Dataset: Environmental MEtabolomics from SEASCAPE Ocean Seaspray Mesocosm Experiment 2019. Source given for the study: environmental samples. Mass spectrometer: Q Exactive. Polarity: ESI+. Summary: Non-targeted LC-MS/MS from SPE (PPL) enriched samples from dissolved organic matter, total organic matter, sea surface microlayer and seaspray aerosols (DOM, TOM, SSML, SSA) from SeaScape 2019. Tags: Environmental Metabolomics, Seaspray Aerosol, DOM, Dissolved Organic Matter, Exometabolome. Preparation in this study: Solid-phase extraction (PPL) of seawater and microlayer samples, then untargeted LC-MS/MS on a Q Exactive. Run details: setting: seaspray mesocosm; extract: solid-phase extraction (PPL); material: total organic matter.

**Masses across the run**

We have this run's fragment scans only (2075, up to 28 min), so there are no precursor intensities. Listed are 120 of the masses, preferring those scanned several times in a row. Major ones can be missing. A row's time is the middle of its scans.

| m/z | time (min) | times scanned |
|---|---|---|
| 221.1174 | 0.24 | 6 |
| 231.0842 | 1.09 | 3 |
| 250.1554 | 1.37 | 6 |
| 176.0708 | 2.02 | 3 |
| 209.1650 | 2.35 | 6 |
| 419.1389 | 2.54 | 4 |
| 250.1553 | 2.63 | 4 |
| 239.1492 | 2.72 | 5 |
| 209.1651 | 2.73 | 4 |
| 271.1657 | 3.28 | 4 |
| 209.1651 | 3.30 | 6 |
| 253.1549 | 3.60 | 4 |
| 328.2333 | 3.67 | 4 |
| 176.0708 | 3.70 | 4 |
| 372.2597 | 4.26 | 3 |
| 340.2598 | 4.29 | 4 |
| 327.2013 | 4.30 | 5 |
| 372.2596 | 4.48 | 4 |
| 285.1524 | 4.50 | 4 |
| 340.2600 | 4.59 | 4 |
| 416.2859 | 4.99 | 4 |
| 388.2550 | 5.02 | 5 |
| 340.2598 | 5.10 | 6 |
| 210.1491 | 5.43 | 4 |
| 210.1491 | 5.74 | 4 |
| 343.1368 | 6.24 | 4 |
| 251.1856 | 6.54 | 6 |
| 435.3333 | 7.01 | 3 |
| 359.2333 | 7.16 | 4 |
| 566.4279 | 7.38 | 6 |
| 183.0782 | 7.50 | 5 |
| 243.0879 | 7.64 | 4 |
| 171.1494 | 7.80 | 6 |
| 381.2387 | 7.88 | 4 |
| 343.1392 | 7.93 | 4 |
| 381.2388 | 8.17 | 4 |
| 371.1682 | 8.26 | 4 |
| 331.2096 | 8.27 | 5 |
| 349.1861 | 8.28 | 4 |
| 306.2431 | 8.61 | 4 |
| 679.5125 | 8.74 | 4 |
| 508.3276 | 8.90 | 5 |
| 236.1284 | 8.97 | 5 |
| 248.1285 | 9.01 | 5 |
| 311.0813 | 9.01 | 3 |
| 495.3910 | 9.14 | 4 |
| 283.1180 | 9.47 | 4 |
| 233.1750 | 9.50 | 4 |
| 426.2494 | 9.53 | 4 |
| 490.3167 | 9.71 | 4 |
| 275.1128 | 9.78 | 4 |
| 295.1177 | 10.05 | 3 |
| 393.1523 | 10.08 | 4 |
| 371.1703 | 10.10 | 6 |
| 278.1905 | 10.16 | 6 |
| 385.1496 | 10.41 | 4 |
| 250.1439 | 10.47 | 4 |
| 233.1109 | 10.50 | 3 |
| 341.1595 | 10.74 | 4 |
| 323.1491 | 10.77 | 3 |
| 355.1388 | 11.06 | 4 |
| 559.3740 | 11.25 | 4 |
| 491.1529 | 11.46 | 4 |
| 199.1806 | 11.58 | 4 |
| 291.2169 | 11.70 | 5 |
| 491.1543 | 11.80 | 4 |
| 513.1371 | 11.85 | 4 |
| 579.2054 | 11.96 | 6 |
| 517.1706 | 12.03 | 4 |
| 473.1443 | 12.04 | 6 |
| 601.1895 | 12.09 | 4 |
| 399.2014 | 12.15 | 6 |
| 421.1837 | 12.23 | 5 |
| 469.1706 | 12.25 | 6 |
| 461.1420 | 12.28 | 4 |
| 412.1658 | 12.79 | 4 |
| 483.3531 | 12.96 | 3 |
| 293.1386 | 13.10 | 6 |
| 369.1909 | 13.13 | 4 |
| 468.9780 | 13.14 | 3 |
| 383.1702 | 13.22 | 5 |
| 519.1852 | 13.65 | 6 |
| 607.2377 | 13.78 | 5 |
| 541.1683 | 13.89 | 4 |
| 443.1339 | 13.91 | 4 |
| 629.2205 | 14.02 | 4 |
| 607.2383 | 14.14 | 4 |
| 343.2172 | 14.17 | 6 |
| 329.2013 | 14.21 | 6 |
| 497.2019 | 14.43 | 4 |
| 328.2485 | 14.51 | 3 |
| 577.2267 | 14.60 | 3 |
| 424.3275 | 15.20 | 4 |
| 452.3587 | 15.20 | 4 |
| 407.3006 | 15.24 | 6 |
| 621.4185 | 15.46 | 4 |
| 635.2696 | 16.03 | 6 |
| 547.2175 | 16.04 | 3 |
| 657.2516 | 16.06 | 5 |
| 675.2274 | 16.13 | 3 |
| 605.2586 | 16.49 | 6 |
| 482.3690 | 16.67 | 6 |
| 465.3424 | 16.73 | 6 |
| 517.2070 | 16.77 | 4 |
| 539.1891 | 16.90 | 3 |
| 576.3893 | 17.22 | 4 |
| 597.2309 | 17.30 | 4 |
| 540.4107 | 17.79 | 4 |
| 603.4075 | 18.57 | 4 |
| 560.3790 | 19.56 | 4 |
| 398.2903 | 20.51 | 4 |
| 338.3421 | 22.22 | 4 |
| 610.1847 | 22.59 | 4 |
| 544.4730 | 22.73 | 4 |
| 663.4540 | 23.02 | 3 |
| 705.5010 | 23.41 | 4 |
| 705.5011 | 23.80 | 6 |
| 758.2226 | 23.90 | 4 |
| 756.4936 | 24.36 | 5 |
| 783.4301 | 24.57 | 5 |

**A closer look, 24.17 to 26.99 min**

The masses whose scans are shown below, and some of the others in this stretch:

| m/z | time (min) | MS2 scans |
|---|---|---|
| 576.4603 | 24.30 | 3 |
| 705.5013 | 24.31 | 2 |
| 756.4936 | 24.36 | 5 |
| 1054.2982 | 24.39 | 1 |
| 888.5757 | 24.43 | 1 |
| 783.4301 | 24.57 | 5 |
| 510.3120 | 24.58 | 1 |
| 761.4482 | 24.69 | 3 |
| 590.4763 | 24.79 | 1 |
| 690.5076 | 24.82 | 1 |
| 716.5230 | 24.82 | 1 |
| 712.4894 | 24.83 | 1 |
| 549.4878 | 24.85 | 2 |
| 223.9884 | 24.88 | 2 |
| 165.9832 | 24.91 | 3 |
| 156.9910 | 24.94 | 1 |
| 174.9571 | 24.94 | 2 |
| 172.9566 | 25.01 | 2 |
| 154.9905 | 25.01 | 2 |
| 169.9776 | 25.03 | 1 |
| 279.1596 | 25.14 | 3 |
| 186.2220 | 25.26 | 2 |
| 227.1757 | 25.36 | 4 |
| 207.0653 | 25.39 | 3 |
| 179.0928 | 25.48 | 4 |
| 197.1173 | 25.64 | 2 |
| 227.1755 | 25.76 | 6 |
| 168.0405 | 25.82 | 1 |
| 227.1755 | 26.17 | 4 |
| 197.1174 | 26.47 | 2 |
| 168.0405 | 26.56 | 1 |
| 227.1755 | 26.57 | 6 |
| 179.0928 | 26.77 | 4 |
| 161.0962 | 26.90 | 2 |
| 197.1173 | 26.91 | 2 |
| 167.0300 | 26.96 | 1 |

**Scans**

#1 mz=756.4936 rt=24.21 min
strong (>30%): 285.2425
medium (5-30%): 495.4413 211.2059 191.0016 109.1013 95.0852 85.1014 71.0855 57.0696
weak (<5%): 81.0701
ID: Lipid: SQDG 14:0_14:0 (C37H70O12S, [M+NH4]+).
Assigned peaks:
  495.4413: C31H59O4+
  285.2425: C17H33O3+
  211.2059: C14H27O+
  191.0016: C6H7O5S+
  109.1013: C8H13+
  95.0852: C7H11+
  85.1014: C6H13+
  81.0701: C6H9+
  71.0855: C5H11+
  57.0696: C4H9+

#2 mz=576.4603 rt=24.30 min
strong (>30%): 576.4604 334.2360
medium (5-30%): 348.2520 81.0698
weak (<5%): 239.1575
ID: C33H63NNaO5+; most likely C33H63NO5 as [M+Na]+. No structure assigned.
Assigned peaks:
  576.4604: precursor
  348.2520: C19H35NNaO3+
  334.2360: C18H33NNaO3+
  81.0698: C6H9+

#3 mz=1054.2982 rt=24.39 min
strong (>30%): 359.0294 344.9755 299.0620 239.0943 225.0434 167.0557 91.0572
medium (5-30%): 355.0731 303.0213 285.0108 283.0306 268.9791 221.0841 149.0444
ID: Likely siloxane background ion.

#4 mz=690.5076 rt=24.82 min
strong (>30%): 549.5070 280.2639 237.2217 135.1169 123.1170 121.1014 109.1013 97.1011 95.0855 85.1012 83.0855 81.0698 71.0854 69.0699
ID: Probably PE 32:1, C37H72NO8P, as [M+H]+.
Assigned peaks:
  280.2639: C18H34NO+
  237.2217: C16H29O+
  135.1169: C10H15+
  123.1170: C9H15+
  121.1014: C9H13+
  109.1013: C8H13+
  97.1011: C7H13+
  95.0855: C7H11+
  85.1012: C6H13+
  83.0855: C6H11+
  81.0698: C6H9+
  71.0854: C5H11+
  69.0699: C5H9+

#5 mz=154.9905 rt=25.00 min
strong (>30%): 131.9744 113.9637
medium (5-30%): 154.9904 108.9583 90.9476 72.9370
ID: Likely inorganic or metal-containing ion.

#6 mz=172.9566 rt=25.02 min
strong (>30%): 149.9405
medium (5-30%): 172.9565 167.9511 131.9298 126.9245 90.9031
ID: Likely inorganic or metal-containing ion.

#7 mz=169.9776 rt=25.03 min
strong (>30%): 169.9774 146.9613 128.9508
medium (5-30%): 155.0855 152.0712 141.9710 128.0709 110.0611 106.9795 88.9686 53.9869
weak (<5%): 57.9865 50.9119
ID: Likely inorganic or metal-containing ion.

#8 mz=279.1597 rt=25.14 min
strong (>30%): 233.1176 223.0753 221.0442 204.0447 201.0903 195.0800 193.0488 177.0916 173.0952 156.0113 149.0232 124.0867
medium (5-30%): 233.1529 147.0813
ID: The ion is C16H23O4+.

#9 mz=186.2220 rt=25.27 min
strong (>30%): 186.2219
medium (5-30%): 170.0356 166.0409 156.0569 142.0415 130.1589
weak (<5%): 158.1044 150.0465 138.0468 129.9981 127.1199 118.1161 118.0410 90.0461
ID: The ion is C12H28N+. This scan alone may not settle the call.

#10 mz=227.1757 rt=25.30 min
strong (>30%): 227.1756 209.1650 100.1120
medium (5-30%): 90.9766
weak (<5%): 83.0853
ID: C12H23N2O2+; most likely C12H22N2O2 as [M+H]+. No structure assigned.
Possible structures for C12H22N2O2 [M+H]+ (probability):
  38% 1,8-diazacyclotetradecane-2,7-dione, O=C1CCCCC(=O)NCCCCCCN1
  62% not listed
Assigned peaks:
  227.1756: precursor
  209.1650: C12H21N2O+ (loss of H2O)
  100.1120: C6H14N+
  83.0853: C6H11+

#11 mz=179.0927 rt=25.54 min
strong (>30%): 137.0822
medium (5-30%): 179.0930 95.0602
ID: C8H11N4O+; most likely C8H10N4O as [M+H]+. No structure assigned.
Assigned peaks:
  179.0930: precursor
  137.0822: C6H9N4+ (loss of C2H2O)
  95.0602: C5H7N2+ (loss of C3H4N2O)

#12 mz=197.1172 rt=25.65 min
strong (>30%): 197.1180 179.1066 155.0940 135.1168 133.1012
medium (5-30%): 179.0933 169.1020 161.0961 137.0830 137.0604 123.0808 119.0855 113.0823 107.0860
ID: [M+H]+ of C11H16O3; best candidate, uncertain: Loliolide, CC1(C)CC(O)CC2(C)OC(=O)C=C12.
Possible structures for C11H16O3 [M+H]+ (probability):
  58% Loliolide, CC1(C)CC(O)CC2(C)OC(=O)C=C12
  42% not listed
Assigned peaks:
  197.1180: precursor
  179.1066: C11H15O2+ (loss of H2O)
  161.0961: C11H13O+ (loss of 2 H2O)
  137.0604: C8H9O2+ (loss of C3H8O)
  135.1168: C10H15+ (loss of CH2O3)
  133.1012: C10H13+ (loss of CH2O2 + H2O)
  123.0808: C8H11O+ (loss of C3H6O2)
  119.0855: C9H11+ (loss of C2H6O3)
  107.0860: C8H11+ (loss of C3H6O3)

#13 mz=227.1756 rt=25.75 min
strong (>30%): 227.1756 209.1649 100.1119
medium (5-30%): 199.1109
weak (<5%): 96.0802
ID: C12H23N2O2+; most likely C12H22N2O2 as [M+H]+. No structure assigned. This scan alone may not settle the call.
Assigned peaks:
  227.1756: precursor
  209.1649: C12H21N2O+ (loss of H2O)
  100.1119: C6H14N+
  96.0802: C6H10N+

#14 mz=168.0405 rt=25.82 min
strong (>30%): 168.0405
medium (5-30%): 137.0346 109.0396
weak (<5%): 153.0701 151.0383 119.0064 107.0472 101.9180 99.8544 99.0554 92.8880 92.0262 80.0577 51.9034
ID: Low-mass fragments fit 109.0396 C5H5N2O+.

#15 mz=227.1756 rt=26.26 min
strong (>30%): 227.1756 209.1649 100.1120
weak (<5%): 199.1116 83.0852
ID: C12H23N2O2+; most likely C12H22N2O2 as [M+H]+. No structure assigned. This scan alone may not settle the call.
Assigned peaks:
  227.1756: precursor
  209.1649: C12H21N2O+ (loss of H2O)
  100.1120: C6H14N+
  83.0852: C6H11+

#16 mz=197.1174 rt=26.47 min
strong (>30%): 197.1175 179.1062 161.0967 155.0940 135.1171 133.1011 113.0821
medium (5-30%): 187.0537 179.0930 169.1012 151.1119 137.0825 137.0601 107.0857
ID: [M+H]+ of C11H16O3; best candidate, uncertain: Loliolide, CC1(C)CC(O)CC2(C)OC(=O)C=C12.
Possible structures for C11H16O3 [M+H]+ (probability):
  59% Loliolide, CC1(C)CC(O)CC2(C)OC(=O)C=C12
  41% not listed
Assigned peaks:
  197.1175: precursor
  179.1062: C11H15O2+ (loss of H2O)
  161.0967: C11H13O+ (loss of 2 H2O)
  151.1119: C10H15O+ (loss of CH2O2)
  137.0601: C8H9O2+ (loss of C3H8O)
  135.1171: C10H15+ (loss of CH2O3)
  133.1011: C10H13+ (loss of CH2O2 + H2O)
  107.0857: C8H11+ (loss of C3H6O3)

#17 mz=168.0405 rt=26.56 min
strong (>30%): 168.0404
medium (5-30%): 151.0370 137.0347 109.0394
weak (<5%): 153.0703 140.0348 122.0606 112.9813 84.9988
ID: Low-mass fragments fit 140.0348 C6H6NO3+, 109.0394 C5H5N2O+.

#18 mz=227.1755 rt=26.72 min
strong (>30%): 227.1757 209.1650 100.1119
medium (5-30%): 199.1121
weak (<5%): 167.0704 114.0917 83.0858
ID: C12H23N2O2+; most likely C12H22N2O2 as [M+H]+. No structure assigned.
Possible structures for C12H22N2O2 [M+H]+ (probability):
  37% 1,8-diazacyclotetradecane-2,7-dione, O=C1CCCCC(=O)NCCCCCCN1
  63% not listed
Assigned peaks:
  227.1757: precursor
  209.1650: C12H21N2O+ (loss of H2O)
  114.0917: C6H12NO+
  100.1119: C6H14N+
  83.0858: C6H11+

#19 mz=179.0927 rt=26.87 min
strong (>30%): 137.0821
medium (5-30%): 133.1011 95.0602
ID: C8H11N4O+; most likely C8H10N4O as [M+H]+. No structure assigned.
Assigned peaks:
  137.0821: C6H9N4+ (loss of C2H2O)
  95.0602: C5H7N2+ (loss of C3H4N2O)

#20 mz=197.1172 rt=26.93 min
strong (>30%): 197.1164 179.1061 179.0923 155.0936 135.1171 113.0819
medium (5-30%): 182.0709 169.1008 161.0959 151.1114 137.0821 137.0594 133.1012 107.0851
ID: Likely Loliolide, CC1(C)CC(O)CC2(C)OC(=O)C=C12 (C11H16O3, [M+H]+).
Possible structures for C11H16O3 [M+H]+ (probability):
  78% Loliolide, CC1(C)CC(O)CC2(C)OC(=O)C=C12
  22% not listed
Assigned peaks:
  197.1164: precursor
  179.1061: C11H15O2+ (loss of H2O)
  161.0959: C11H13O+ (loss of 2 H2O)
  151.1114: C10H15O+ (loss of CH2O2)
  137.0594: C8H9O2+ (loss of C3H8O)
  135.1171: C10H15+ (loss of CH2O3)
  133.1012: C10H13+ (loss of CH2O2 + H2O)
  107.0851: C8H11+ (loss of C3H6O3)

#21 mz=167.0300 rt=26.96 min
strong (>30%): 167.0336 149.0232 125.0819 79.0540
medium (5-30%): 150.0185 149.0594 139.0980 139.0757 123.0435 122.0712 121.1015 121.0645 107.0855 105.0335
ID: No confident match or formula.

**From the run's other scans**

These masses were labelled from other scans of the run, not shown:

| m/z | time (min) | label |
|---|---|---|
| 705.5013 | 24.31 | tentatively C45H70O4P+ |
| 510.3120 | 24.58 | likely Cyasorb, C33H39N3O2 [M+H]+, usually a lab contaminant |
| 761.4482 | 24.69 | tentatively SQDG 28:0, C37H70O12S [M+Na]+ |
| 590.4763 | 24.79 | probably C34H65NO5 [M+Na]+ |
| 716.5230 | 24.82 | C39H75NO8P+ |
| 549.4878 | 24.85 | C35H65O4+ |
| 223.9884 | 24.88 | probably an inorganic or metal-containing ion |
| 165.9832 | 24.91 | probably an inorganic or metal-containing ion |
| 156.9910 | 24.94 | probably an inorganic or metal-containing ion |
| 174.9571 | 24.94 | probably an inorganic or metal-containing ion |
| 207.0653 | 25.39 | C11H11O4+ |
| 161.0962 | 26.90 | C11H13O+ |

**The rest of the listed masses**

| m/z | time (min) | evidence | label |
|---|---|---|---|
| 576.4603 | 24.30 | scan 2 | probably C33H63NO5 [M+Na]+ |
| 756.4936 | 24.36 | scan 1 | SQDG 14:0_14:0, C37H70O12S [M+NH4]+ |
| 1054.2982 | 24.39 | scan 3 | probably a siloxane background ion |
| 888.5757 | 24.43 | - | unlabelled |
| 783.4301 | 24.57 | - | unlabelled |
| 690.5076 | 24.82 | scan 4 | likely PE 32:1, C37H72NO8P [M+H]+ |
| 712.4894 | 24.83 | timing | probably [M+Na]+ of the molecule that gives 690.5076 (likely PE 32:1) |
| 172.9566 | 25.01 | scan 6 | probably an inorganic or metal-containing ion |
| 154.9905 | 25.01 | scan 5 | probably an inorganic or metal-containing ion |
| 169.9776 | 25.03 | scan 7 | probably an inorganic or metal-containing ion |
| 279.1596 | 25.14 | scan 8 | probably C16H23O4+ |
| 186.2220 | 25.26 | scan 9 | probably C12H28N+ |
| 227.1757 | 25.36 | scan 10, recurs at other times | probably C12H22N2O2 [M+H]+ (perhaps background, or a peak's tail) |
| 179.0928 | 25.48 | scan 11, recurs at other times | probably C8H10N4O [M+H]+ (perhaps background, or a peak's tail) |
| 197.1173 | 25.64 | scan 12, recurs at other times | tentatively Loliolide, C11H16O3 [M+H]+ (perhaps background, or a peak's tail) |
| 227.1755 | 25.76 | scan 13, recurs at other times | probably C12H22N2O2 [M+H]+ (perhaps background, or a peak's tail) |
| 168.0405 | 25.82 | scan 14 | unlabelled |
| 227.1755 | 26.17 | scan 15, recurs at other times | probably C12H22N2O2 [M+H]+ (perhaps background, or a peak's tail) |
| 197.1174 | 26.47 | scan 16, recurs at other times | tentatively Loliolide, C11H16O3 [M+H]+ (perhaps background, or a peak's tail) |
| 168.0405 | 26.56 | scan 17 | unlabelled |
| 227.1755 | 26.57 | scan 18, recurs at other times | probably C12H22N2O2 [M+H]+ (perhaps background, or a peak's tail) |
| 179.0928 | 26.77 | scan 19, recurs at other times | probably C8H10N4O [M+H]+ (perhaps background, or a peak's tail) |
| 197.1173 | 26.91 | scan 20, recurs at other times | likely Loliolide, C11H16O3 [M+H]+ (perhaps background, or a peak's tail) |
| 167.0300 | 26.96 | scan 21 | unlabelled |

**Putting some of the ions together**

- At 24.82 min, 2 masses probably come from one molecule, likely PE 32:1 (C37H72NO8P): 690.5076 [M+H]+ and 712.4894 [M+Na]+.